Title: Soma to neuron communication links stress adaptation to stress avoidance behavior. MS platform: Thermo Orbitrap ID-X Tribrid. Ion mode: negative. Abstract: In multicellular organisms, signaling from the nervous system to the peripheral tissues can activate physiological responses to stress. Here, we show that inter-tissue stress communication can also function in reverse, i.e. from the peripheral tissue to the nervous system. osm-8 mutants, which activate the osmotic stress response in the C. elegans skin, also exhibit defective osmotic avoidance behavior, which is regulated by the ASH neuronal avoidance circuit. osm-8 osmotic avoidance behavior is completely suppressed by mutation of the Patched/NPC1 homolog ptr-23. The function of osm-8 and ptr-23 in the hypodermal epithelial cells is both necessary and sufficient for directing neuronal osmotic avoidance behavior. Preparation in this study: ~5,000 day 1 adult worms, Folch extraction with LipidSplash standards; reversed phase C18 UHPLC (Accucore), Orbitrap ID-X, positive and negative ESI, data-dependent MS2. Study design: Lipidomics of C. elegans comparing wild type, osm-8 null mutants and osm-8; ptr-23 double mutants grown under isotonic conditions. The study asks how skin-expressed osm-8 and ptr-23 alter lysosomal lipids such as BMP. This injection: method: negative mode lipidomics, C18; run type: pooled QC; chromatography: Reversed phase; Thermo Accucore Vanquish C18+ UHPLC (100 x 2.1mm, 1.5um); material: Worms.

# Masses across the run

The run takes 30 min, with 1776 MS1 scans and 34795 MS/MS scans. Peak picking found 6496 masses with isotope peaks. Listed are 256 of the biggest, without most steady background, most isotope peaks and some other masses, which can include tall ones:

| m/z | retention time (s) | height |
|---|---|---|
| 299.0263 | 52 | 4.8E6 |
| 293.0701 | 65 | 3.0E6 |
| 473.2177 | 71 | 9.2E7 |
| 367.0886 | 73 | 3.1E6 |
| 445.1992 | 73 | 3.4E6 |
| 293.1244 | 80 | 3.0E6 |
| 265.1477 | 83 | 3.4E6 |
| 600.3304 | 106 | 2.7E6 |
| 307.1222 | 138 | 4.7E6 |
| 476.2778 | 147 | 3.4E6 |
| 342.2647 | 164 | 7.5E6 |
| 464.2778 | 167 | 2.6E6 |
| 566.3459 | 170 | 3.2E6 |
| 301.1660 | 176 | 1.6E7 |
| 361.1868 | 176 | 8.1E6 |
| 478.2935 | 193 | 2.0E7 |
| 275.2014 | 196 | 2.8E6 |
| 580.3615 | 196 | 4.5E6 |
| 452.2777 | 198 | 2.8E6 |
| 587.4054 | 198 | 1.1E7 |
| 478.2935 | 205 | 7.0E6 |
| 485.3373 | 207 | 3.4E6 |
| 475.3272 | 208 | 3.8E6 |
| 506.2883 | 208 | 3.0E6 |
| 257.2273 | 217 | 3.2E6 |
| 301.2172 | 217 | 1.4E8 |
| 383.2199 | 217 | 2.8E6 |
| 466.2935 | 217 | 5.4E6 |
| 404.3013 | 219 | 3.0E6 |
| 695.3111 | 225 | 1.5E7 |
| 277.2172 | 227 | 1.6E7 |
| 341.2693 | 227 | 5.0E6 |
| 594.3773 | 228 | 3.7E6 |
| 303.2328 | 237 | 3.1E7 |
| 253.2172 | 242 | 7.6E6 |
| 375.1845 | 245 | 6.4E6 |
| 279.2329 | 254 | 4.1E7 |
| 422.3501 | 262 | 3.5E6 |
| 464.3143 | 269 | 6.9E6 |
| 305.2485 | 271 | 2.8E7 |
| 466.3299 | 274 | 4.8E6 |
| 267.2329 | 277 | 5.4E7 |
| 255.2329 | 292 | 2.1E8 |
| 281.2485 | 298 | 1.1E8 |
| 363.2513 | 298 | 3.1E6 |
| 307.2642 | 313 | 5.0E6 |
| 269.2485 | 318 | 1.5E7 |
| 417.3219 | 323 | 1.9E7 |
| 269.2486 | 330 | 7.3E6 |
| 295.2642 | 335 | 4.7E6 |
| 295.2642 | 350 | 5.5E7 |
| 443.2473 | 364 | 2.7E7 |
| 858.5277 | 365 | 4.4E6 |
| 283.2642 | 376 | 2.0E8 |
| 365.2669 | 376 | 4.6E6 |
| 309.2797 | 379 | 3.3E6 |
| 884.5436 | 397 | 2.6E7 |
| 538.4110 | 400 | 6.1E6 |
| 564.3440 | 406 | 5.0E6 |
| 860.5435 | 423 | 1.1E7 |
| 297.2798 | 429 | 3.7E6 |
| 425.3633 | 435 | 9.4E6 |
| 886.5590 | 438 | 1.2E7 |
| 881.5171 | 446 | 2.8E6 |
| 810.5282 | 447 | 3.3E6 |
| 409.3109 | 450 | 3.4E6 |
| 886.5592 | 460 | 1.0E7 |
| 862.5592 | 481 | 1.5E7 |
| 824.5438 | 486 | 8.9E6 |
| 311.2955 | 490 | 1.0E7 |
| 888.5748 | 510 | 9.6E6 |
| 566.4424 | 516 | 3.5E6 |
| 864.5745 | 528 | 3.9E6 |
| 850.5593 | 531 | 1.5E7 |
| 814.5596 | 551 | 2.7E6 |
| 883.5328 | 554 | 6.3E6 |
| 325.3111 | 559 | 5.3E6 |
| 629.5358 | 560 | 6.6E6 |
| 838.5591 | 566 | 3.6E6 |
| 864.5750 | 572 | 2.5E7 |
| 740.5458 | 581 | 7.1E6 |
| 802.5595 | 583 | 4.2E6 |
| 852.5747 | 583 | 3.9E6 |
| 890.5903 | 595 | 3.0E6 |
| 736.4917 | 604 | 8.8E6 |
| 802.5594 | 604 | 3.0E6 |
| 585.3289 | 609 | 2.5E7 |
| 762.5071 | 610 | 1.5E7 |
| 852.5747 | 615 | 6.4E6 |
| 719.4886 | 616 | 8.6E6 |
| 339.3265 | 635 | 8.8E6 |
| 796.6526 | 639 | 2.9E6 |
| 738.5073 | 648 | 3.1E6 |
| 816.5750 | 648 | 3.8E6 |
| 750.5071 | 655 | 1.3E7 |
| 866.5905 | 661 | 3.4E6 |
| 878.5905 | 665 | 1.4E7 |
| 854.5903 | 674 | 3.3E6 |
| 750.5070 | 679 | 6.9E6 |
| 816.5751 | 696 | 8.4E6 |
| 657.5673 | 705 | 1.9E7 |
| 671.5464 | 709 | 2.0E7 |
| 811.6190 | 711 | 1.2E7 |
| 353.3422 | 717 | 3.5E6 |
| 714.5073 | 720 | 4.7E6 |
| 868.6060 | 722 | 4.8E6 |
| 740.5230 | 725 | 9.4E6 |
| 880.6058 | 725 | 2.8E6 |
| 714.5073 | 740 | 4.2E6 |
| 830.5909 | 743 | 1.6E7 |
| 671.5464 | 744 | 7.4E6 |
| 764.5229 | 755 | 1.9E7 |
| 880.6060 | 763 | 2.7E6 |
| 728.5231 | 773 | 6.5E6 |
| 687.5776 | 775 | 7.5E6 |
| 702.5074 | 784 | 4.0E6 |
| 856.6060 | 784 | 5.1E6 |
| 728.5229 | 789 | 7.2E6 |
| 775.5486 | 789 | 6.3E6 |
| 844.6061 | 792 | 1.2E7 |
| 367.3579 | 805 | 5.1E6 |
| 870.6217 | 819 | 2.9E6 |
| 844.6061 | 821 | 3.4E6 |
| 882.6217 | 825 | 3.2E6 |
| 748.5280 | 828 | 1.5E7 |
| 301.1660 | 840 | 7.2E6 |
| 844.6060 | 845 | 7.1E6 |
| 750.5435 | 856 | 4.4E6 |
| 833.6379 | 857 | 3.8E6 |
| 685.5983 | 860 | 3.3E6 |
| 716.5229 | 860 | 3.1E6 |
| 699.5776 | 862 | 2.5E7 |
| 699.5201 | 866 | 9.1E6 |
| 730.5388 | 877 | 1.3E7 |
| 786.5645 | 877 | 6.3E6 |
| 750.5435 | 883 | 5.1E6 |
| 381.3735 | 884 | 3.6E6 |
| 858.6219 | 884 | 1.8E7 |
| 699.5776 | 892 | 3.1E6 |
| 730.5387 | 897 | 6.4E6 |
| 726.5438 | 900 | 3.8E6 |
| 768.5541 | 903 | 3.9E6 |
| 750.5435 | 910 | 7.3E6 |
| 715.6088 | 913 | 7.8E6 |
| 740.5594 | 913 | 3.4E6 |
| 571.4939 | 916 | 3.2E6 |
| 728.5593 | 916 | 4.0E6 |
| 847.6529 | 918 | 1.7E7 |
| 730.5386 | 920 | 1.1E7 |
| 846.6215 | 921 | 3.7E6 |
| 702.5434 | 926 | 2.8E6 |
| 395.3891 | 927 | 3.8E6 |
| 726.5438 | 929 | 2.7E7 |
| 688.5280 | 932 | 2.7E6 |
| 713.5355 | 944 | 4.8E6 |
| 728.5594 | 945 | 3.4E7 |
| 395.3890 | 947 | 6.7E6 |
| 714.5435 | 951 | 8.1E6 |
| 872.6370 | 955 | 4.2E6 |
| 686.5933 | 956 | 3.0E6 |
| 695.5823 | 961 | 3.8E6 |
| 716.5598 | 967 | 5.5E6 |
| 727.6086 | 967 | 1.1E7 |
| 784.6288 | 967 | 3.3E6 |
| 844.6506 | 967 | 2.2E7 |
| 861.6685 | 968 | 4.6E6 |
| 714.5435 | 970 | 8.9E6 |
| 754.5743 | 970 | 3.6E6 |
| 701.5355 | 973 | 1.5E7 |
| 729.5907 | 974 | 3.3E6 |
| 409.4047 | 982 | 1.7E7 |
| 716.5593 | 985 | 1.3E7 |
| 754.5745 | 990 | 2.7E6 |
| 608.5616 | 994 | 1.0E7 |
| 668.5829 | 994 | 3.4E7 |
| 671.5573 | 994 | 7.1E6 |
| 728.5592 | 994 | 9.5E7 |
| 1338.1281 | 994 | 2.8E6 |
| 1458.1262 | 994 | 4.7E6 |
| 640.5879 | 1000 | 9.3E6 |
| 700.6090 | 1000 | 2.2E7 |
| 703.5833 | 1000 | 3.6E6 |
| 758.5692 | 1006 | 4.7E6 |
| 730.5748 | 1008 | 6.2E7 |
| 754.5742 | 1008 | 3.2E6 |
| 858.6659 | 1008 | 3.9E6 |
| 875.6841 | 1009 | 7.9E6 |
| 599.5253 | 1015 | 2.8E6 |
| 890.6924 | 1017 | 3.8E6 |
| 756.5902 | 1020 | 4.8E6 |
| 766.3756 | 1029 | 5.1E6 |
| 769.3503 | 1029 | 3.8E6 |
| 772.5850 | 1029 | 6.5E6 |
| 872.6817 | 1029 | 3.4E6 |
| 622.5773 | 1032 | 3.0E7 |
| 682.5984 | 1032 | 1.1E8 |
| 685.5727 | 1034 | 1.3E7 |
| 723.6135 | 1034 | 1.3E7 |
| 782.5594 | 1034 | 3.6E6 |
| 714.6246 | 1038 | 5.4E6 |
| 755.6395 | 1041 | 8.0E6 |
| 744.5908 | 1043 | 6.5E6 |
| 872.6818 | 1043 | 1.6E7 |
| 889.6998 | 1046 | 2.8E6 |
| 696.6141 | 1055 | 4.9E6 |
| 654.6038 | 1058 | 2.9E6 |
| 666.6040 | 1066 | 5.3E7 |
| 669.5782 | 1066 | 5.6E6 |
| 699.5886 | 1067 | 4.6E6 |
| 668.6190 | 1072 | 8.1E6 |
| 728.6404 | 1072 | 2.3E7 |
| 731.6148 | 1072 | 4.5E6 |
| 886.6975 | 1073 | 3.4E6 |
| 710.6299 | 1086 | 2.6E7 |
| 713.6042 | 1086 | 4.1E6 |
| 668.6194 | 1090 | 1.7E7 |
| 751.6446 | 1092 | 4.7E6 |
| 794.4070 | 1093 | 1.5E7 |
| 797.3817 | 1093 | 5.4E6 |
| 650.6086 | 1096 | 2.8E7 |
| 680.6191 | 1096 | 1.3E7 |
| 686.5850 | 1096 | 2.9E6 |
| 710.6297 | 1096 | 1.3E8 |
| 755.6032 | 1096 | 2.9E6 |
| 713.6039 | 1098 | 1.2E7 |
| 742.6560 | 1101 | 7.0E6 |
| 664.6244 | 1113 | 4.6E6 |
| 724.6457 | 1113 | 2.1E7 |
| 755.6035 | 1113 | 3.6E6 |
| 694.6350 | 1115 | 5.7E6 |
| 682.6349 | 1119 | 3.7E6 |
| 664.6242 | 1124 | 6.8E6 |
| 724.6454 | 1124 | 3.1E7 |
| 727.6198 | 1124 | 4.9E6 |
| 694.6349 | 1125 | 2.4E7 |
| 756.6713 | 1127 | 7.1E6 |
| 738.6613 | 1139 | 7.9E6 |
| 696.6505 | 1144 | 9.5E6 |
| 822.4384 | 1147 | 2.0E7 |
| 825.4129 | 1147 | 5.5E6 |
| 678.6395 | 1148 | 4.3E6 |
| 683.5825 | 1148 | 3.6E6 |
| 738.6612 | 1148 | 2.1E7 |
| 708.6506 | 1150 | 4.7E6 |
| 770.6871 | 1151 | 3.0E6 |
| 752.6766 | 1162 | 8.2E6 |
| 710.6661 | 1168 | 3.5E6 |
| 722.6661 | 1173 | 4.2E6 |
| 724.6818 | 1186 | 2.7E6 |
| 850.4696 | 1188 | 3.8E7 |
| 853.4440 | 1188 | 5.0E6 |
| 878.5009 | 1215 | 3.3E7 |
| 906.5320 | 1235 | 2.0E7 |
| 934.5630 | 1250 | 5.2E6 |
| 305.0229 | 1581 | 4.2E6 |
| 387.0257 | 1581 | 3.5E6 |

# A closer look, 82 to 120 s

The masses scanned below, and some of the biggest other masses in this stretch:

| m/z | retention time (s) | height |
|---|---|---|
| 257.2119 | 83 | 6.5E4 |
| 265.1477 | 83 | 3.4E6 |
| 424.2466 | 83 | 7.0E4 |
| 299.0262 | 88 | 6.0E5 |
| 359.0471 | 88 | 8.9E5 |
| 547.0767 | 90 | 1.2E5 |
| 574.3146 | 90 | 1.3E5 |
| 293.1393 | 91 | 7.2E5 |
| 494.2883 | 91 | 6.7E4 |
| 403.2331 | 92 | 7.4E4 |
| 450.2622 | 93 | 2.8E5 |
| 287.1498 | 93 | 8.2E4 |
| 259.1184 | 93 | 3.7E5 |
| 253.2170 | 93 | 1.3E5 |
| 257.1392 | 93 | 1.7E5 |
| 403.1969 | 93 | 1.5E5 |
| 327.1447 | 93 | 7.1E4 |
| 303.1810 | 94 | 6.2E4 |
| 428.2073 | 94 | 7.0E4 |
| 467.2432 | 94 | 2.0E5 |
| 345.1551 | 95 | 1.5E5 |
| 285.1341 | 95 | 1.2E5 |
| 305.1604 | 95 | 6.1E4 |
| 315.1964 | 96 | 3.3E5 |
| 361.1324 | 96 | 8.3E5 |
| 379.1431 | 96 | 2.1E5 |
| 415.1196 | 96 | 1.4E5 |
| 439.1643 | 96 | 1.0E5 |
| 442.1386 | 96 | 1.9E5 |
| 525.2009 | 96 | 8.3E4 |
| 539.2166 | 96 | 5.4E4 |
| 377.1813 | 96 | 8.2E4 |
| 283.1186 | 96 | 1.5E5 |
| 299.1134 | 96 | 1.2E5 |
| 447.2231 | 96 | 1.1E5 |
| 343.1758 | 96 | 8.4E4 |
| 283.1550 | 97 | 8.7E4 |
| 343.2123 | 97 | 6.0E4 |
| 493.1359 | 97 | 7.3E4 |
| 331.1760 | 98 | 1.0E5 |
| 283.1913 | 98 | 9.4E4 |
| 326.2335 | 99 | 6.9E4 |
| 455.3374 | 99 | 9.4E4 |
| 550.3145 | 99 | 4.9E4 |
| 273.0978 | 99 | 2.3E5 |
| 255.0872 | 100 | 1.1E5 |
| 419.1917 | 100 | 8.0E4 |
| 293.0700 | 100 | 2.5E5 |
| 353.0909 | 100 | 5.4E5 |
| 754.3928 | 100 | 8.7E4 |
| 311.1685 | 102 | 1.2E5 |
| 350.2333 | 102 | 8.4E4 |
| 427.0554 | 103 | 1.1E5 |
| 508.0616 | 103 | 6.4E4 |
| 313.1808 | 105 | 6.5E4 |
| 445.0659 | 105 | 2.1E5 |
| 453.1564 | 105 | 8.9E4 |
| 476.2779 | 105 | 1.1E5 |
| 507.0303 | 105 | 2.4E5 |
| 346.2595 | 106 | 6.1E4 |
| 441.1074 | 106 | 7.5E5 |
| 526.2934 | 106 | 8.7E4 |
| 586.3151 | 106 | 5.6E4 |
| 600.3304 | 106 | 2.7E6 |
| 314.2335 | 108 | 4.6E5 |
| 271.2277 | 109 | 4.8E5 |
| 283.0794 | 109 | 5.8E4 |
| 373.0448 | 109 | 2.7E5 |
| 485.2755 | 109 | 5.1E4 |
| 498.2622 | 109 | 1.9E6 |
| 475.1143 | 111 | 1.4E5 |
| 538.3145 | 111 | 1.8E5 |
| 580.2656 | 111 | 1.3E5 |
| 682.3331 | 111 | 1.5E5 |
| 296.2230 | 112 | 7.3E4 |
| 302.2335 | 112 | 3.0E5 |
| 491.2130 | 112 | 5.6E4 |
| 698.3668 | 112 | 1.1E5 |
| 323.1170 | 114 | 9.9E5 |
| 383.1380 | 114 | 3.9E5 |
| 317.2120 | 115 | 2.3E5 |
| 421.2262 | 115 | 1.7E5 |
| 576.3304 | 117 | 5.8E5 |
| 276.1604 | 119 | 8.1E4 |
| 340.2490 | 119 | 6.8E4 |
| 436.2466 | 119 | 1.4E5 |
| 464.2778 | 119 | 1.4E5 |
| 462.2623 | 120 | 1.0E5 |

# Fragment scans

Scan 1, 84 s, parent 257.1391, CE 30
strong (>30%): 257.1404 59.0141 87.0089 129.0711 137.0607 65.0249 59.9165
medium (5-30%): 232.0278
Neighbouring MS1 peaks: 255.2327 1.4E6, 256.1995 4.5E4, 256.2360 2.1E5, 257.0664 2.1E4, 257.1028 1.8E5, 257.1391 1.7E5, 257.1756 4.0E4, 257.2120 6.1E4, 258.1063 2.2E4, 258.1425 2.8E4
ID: Tentative composition C13H21O5-. The spectrum may be mixed.
Annotated peaks: m/z 257.1404 C13H21O5- precursor; m/z 137.0607 C8H9O2- (C5H12O3 lost); m/z 129.0711 C10H9-; m/z 87.0089 C3H3O3- (C10H18O2 lost); m/z 65.0249 CH5O3- (C12H16O2 lost); m/z 59.0141 C2H3O2- (C11H18O3 lost)

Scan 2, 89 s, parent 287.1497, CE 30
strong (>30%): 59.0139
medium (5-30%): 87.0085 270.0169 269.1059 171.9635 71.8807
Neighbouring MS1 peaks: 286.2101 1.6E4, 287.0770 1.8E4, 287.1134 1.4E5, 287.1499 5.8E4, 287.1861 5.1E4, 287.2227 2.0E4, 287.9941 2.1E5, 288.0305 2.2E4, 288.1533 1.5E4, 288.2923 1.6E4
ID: Ion formula C14H23O6-; adduct and structure open.
Annotated peaks: m/z 87.0085 C3H3O3-; m/z 59.0139 C2H3O2-

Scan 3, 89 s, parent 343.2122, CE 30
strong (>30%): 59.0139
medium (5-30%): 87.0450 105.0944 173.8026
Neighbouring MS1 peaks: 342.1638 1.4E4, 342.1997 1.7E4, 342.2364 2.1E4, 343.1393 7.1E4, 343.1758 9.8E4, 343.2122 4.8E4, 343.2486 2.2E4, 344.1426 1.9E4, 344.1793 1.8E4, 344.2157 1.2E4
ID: Ion formula C18H31O6-; adduct and structure open.
Annotated peaks: m/z 87.0450 C4H7O2-; m/z 59.0139 C2H3O2-

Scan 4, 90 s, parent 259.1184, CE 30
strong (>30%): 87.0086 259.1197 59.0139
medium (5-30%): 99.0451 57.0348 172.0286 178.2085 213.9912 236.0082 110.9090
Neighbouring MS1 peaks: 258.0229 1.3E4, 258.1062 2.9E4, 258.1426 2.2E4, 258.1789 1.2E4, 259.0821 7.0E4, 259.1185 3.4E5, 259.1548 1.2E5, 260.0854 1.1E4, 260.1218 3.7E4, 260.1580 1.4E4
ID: Ion formula C12H19O6-; adduct and structure open.
Annotated peaks: m/z 259.1197 C12H19O6- precursor; m/z 99.0451 C5H7O2- (C7H12O4 lost); m/z 87.0086 C3H3O3- (C9H16O3 lost); m/z 59.0139 C2H3O2-; m/z 57.0348 C3H5O-

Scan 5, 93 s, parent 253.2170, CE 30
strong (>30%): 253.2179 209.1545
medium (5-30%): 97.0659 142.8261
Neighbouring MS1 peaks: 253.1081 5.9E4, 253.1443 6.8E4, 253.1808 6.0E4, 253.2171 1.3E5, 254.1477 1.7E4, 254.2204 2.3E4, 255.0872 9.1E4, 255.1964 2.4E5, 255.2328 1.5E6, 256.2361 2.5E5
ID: Ion formula C16H29O2-; adduct and structure open. May be an in-source fragment.
Annotated peaks: m/z 253.2179 C16H29O2- precursor; m/z 209.1545 C13H21O2- (C3H8 lost); m/z 97.0659 C6H9O- (C10H20O lost)

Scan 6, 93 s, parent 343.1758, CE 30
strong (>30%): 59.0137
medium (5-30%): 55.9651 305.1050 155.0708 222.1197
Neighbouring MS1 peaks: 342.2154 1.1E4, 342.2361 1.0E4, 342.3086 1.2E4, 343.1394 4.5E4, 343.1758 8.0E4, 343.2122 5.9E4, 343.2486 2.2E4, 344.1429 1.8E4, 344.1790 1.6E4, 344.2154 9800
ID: Ion formula C17H27O7-; adduct and structure open.
Annotated peaks: m/z 155.0708 C8H11O3- (C9H16O4 lost); m/z 59.0137 C2H3O2-

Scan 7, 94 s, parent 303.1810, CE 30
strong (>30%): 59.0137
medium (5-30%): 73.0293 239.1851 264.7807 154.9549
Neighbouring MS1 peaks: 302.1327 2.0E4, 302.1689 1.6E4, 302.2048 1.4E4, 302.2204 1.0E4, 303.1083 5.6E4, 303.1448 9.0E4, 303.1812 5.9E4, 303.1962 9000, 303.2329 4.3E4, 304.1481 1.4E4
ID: Ion formula C15H27O6-; adduct and structure open.
Annotated peaks: m/z 73.0293 C3H5O2-; m/z 59.0137 C2H3O2-

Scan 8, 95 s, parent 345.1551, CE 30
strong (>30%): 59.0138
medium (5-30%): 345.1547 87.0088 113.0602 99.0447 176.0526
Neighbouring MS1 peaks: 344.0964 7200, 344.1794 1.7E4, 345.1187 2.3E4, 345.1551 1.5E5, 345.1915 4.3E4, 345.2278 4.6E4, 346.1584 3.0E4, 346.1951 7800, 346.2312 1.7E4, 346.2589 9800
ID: Ion formula C16H25O8-; adduct and structure open.
Annotated peaks: m/z 345.1547 C16H25O8- precursor; m/z 113.0602 C6H9O2-; m/z 99.0447 C5H7O2-; m/z 87.0088 C3H3O3-; m/z 59.0138 C2H3O2-

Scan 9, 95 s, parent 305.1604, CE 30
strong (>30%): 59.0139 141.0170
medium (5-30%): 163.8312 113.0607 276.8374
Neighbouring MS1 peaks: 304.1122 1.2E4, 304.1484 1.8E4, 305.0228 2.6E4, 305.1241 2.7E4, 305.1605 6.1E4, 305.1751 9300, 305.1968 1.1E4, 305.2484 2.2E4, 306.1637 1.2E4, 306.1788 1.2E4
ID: Ion formula C14H25O7-; adduct and structure open. This ion alone may not settle the call.
Annotated peaks: m/z 113.0607 C6H9O2- (C8H16O5 lost); m/z 59.0139 C2H3O2-

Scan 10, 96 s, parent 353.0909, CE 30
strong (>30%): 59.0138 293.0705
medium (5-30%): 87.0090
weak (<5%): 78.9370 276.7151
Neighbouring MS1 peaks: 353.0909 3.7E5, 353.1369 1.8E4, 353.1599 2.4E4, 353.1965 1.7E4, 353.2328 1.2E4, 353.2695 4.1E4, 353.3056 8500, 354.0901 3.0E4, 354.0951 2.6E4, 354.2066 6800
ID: Level 4: C13H21O9S-.
Annotated peaks: m/z 293.0705 C11H17O7S- (C2H4O2 lost); m/z 87.0090 C3H3O3-; m/z 59.0138 C2H3O2-

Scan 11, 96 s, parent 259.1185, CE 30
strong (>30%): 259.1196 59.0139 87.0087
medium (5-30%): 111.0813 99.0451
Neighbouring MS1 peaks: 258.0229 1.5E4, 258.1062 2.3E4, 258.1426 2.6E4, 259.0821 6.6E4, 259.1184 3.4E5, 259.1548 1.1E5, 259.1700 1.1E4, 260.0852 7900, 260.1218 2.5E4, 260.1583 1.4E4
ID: Ion formula C12H19O6-; adduct and structure open.
Annotated peaks: m/z 259.1196 C12H19O6- precursor; m/z 111.0813 C7H11O- (C5H8O5 lost); m/z 99.0451 C5H7O2- (C7H12O4 lost); m/z 87.0087 C3H3O3- (C9H16O3 lost); m/z 59.0139 C2H3O2-

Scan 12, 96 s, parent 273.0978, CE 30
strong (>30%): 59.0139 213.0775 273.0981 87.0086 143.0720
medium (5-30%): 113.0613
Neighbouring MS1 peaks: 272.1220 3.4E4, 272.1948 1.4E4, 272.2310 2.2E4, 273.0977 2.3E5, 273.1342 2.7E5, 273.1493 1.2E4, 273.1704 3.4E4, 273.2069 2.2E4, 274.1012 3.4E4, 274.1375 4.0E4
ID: Ion formula C12H17O7-; adduct and structure open.
Annotated peaks: m/z 273.0981 C12H17O7- precursor; m/z 213.0775 C10H13O5- (C2H4O2 lost); m/z 143.0720 C7H11O3- (C5H6O4 lost); m/z 113.0613 C6H9O2- (C6H8O5 lost); m/z 87.0086 C3H3O3- (C9H14O4 lost); m/z 59.0139 C2H3O2-

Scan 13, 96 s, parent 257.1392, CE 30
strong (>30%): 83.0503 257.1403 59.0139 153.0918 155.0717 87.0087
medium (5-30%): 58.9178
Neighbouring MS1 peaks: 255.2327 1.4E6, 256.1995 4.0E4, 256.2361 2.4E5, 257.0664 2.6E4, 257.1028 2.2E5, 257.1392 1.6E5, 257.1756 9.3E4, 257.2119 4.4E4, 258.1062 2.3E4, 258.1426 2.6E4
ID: Ion formula C13H21O5-; adduct and structure open.
Annotated peaks: m/z 257.1403 C13H21O5- precursor; m/z 155.0717 C8H11O3- (C5H10O2 lost); m/z 153.0918 C9H13O2- (C4H8O3 lost); m/z 87.0087 C3H3O3- (C10H18O2 lost); m/z 83.0503 C5H7O- (C8H14O4 lost); m/z 59.0139 C2H3O2- (C11H18O3 lost)

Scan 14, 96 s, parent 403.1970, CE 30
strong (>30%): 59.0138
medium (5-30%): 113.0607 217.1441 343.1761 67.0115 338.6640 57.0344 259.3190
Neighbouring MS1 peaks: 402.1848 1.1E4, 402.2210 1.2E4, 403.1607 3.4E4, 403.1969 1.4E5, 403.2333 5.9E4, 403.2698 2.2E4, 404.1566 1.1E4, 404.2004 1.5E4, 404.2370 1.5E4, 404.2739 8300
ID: Tentative composition C19H31O9-.
Annotated peaks: m/z 343.1761 C17H27O7- (C2H4O2 lost); m/z 217.1441 C11H21O4- (C8H10O5 lost); m/z 113.0607 C6H9O2-; m/z 59.0138 C2H3O2-; m/z 57.0344 C3H5O-

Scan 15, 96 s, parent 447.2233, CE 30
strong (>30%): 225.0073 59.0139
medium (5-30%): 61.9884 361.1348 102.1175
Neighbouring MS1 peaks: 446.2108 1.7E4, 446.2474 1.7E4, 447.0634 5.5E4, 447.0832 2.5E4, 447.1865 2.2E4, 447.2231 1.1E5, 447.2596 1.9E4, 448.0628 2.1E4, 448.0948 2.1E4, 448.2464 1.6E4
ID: Tentative composition C21H35O10-. A better scan would help confirm this. Some main peaks are unassigned, so the spectrum may be mixed. The spectrum may be mixed.

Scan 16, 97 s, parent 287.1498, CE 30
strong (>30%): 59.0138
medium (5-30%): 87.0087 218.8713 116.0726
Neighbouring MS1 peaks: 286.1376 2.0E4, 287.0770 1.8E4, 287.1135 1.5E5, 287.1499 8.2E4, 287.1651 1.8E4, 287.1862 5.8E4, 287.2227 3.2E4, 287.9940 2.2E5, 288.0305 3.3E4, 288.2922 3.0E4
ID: C14H23O6-; most likely C14H24O6 as [M-H]-. No structure assigned. The spectrum may be mixed.
Annotated peaks: m/z 87.0087 C3H3O3-; m/z 59.0138 C2H3O2-

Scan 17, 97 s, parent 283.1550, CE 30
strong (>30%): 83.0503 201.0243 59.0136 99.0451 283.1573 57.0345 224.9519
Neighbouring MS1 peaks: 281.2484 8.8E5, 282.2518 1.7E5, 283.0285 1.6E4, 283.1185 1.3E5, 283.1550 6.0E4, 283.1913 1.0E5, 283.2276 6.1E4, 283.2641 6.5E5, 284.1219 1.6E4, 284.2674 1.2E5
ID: Tentative composition C15H23O5-. A better scan would help confirm this. The spectrum may be mixed.
Annotated peaks: m/z 283.1573 C15H23O5- precursor; m/z 99.0451 C5H7O2- (C10H16O3 lost); m/z 83.0503 C5H7O-; m/z 59.0136 C2H3O2-; m/z 57.0345 C3H5O-

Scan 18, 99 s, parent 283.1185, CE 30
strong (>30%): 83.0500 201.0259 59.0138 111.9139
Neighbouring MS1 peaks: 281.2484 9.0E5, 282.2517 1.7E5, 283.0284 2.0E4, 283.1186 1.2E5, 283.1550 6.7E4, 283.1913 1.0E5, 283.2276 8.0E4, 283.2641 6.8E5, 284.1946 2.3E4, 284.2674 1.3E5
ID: Tentative composition C14H19O6-. The spectrum may be mixed.
Annotated peaks: m/z 83.0500 C5H7O-; m/z 59.0138 C2H3O2-

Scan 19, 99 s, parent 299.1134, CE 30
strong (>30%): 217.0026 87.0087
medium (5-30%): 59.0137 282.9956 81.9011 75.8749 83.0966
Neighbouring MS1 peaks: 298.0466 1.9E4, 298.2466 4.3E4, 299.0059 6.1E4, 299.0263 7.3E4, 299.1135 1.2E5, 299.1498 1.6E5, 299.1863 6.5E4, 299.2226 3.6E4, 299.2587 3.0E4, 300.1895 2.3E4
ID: Tentative composition C14H19O7-. This ion alone may not settle the call. The spectrum may be mixed.

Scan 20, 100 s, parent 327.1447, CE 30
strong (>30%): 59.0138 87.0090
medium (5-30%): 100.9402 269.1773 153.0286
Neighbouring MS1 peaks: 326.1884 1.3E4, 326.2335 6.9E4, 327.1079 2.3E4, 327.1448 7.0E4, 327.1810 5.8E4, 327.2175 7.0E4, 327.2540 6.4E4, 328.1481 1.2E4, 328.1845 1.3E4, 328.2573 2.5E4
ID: Tentative composition C16H23O7-. The spectrum may be mixed.
Annotated peaks: m/z 87.0090 C3H3O3-; m/z 59.0138 C2H3O2-

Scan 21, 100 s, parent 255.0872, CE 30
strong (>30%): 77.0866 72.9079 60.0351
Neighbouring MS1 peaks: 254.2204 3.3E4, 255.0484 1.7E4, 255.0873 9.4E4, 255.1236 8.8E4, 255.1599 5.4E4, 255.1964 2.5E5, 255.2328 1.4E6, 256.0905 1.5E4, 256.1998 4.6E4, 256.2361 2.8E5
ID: Tentative composition C12H15O6-. A better scan would help confirm this. The spectrum may be mixed.

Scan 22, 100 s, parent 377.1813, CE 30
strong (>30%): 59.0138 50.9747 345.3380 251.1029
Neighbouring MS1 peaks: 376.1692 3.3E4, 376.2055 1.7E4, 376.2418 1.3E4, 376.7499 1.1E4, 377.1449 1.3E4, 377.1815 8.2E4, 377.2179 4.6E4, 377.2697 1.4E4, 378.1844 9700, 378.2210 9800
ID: Tentative composition C17H29O9-. Some main peaks are unassigned, so the spectrum may be mixed. The spectrum may be mixed.

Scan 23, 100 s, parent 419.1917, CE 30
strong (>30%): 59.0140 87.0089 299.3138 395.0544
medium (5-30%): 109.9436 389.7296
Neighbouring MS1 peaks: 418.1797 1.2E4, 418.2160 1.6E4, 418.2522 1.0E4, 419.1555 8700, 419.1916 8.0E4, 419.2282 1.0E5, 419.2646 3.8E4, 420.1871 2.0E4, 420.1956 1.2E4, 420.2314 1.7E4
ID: Tentative composition C19H31O10-. The spectrum may be mixed.
Annotated peaks: m/z 87.0089 C3H3O3-; m/z 59.0140 C2H3O2-

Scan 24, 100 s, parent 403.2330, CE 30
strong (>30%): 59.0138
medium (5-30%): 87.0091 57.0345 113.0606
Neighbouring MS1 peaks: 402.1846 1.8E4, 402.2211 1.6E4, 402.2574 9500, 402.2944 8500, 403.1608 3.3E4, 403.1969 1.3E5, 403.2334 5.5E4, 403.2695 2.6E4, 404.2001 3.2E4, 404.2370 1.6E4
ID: Ion formula C20H35O8-; adduct and structure open.
Annotated peaks: m/z 113.0606 C6H9O2-; m/z 87.0091 C3H3O3-; m/z 59.0138 C2H3O2-; m/z 57.0345 C3H5O-

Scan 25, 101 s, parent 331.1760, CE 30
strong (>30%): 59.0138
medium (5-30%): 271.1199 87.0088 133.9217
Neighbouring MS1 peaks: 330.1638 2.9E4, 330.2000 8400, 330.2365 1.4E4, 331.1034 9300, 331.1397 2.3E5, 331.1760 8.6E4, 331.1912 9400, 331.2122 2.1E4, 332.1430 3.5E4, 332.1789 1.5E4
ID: Ion formula C16H27O7-; adduct and structure open.
Annotated peaks: m/z 87.0088 C3H3O3-; m/z 59.0138 C2H3O2-

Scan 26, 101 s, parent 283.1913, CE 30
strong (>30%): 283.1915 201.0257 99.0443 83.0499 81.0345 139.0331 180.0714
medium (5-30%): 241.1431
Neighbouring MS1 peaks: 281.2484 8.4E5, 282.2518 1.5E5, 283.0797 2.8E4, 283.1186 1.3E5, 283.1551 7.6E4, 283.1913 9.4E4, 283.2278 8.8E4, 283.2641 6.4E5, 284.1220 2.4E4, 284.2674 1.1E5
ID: Ion formula C16H27O4-; adduct and structure open. A better scan would help confirm this. The spectrum may be mixed.

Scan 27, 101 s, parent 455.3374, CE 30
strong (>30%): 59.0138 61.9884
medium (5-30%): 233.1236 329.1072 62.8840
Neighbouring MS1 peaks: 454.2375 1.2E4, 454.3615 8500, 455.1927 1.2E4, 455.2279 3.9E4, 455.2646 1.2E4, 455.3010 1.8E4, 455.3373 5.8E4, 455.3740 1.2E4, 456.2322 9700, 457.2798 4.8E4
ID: Tentative composition C26H47O6-. A better scan would help confirm this. Some main peaks are unassigned, so the spectrum may be mixed. The spectrum may be mixed.

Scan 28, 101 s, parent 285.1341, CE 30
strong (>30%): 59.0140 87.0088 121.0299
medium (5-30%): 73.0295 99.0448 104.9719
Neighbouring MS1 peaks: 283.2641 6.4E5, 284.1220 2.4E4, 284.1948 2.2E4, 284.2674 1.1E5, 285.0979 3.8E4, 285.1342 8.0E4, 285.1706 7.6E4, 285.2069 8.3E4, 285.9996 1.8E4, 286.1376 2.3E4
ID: Ion formula C14H21O6-; adduct and structure open.
Annotated peaks: m/z 121.0299 C7H5O2- (C7H16O4 lost); m/z 99.0448 C5H7O2- (C9H14O4 lost); m/z 87.0088 C3H3O3- (C11H18O3 lost); m/z 73.0295 C3H5O2-; m/z 59.0140 C2H3O2-

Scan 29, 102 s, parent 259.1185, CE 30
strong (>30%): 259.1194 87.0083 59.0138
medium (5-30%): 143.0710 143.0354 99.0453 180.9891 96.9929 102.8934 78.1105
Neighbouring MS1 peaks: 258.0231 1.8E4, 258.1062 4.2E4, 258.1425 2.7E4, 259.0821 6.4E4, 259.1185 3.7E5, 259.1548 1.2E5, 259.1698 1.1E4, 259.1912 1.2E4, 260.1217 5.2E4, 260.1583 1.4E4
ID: Ion formula C12H19O6-; adduct and structure open.
Annotated peaks: m/z 259.1194 C12H19O6- precursor; m/z 143.0710 C7H11O3- (C5H8O3 lost); m/z 143.0354 C6H7O4- (C6H12O2 lost); m/z 99.0453 C5H7O2- (C7H12O4 lost); m/z 96.9929 C4HO3- (C8H18O3 lost); m/z 87.0083 C3H3O3- (C9H16O3 lost); m/z 59.0138 C2H3O2-

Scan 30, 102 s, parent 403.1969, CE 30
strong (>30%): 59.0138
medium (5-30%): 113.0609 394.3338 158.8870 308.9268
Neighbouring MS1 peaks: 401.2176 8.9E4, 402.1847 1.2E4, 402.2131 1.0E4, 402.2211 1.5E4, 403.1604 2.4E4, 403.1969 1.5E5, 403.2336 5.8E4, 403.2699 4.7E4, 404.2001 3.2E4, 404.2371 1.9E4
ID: Tentative composition C19H31O9-.
Annotated peaks: m/z 113.0609 C6H9O2-; m/z 59.0138 C2H3O2-

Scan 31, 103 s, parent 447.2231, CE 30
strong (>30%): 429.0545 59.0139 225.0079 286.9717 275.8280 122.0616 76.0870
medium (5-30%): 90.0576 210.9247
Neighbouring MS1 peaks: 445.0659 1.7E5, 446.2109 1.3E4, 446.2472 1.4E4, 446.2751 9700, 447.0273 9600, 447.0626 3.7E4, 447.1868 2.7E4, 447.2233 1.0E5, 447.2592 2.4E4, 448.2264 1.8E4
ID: Tentative composition C21H35O10-. A better scan would help confirm this. Some main peaks are unassigned, so the spectrum may be mixed.

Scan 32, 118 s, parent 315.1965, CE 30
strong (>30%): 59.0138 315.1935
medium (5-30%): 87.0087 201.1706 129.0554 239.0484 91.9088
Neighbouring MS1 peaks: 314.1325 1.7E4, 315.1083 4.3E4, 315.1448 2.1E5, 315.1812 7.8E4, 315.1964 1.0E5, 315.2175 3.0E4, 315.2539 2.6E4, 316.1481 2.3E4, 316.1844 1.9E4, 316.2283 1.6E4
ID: Tentative composition C20H27O3-. The spectrum may be mixed.
Annotated peaks: m/z 315.1935 C20H27O3- precursor; m/z 129.0554 C6H9O3- (C14H18 lost); m/z 87.0087 C3H3O3-; m/z 59.0138 C2H3O2-

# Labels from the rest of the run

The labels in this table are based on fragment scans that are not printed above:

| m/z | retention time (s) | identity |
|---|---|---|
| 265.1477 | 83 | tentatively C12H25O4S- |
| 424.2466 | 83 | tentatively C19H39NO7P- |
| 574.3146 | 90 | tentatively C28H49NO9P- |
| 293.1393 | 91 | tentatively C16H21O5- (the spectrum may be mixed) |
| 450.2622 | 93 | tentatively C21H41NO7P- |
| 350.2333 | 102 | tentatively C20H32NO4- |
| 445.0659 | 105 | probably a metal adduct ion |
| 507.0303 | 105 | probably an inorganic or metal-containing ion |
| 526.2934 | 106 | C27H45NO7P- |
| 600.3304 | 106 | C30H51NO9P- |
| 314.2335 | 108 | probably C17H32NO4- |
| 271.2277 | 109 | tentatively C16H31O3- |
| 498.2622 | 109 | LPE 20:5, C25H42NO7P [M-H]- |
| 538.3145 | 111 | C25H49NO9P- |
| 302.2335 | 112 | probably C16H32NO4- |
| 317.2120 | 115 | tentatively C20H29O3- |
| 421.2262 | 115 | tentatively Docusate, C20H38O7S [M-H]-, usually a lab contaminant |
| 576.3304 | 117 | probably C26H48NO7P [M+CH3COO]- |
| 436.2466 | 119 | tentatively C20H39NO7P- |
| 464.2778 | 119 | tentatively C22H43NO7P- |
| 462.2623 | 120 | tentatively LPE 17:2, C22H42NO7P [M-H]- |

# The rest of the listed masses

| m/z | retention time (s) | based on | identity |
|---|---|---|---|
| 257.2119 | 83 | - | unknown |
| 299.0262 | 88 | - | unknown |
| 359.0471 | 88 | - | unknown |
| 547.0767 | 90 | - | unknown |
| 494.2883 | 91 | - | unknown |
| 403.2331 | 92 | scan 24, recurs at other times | C20H35O8- (perhaps background, or a peak's tail) |
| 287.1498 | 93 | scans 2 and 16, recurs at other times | probably C14H24O6 [M-H]- (the spectrum may be mixed) (perhaps background, or a peak's tail) |
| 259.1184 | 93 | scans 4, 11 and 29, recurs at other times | C12H19O6- (perhaps background, or a peak's tail) |
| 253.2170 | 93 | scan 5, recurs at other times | C16H29O2- (perhaps background, or a peak's tail) |
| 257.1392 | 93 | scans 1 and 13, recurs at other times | tentatively C13H21O5- (the spectrum may be mixed) (perhaps background, or a peak's tail) |
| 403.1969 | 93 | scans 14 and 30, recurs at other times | tentatively C19H31O9- (perhaps background, or a peak's tail) |
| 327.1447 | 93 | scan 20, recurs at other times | tentatively C16H23O7- (the spectrum may be mixed) (perhaps background, or a peak's tail) |
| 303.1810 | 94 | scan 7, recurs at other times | C15H27O6- (perhaps background, or a peak's tail) |
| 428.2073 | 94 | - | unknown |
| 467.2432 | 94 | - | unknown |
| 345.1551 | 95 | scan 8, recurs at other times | C16H25O8- (perhaps background, or a peak's tail) |
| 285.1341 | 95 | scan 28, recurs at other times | C14H21O6- (perhaps background, or a peak's tail) |
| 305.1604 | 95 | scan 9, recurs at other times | probably C14H25O7- (perhaps background, or a peak's tail) |
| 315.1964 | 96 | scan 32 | tentatively C20H27O3- (the spectrum may be mixed) |
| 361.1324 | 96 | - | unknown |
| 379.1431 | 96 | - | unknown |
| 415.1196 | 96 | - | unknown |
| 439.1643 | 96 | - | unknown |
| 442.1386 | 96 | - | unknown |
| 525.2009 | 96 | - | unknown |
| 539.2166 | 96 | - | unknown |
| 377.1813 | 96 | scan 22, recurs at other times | tentatively C17H29O9- (the spectrum may be mixed) (perhaps background, or a peak's tail) |
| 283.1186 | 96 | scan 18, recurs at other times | tentatively C14H19O6- (the spectrum may be mixed) (perhaps background, or a peak's tail) |
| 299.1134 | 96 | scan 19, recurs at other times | tentatively C14H19O7- (the spectrum may be mixed) (perhaps background, or a peak's tail) |
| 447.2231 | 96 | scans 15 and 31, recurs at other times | tentatively C21H35O10- (the spectrum may be mixed) (perhaps background, or a peak's tail) |
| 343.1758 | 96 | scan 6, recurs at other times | C17H27O7- (perhaps background, or a peak's tail) |
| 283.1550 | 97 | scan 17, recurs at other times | tentatively C15H23O5- (the spectrum may be mixed) (perhaps background, or a peak's tail) |
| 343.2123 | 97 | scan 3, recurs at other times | C18H31O6- (perhaps background, or a peak's tail) |
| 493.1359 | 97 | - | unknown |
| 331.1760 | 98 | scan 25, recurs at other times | C16H27O7- (perhaps background, or a peak's tail) |
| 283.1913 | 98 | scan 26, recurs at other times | probably C16H27O4- (the spectrum may be mixed) (perhaps background, or a peak's tail) |
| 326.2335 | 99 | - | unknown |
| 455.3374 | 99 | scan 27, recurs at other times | tentatively C26H47O6- (the spectrum may be mixed) (perhaps background, or a peak's tail) |
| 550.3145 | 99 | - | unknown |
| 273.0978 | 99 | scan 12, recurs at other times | C12H17O7- (perhaps background, or a peak's tail) |
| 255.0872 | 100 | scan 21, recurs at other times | tentatively C12H15O6- (the spectrum may be mixed) (perhaps background, or a peak's tail) |
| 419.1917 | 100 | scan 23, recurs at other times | tentatively C19H31O10- (the spectrum may be mixed) (perhaps background, or a peak's tail) |
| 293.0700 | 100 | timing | probably an in-source fragment of the molecule that gives 353.0909 (C13H21O9S-) |
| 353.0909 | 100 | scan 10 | C13H21O9S- |
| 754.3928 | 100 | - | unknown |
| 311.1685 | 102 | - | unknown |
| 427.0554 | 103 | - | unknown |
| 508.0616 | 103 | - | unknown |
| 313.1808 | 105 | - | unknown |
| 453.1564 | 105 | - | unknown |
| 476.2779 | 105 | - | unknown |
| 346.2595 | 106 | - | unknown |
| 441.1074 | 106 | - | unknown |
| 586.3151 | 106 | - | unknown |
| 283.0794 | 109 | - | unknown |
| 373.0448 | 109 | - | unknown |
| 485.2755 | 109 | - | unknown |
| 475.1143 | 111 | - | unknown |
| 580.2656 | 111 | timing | probably [M-H+CH3COONa]- of the molecule that gives 498.2622 (LPE 20:5) |
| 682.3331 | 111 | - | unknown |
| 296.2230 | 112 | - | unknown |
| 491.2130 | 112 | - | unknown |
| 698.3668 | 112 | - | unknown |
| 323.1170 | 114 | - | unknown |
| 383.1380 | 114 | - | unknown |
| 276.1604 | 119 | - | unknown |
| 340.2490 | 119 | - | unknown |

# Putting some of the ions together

- At 109 s, 2 masses probably come from one molecule, LPE 20:5 (C25H42NO7P): 498.2622 [M-H]- and 580.2656 [M-H+CH3COONa]-.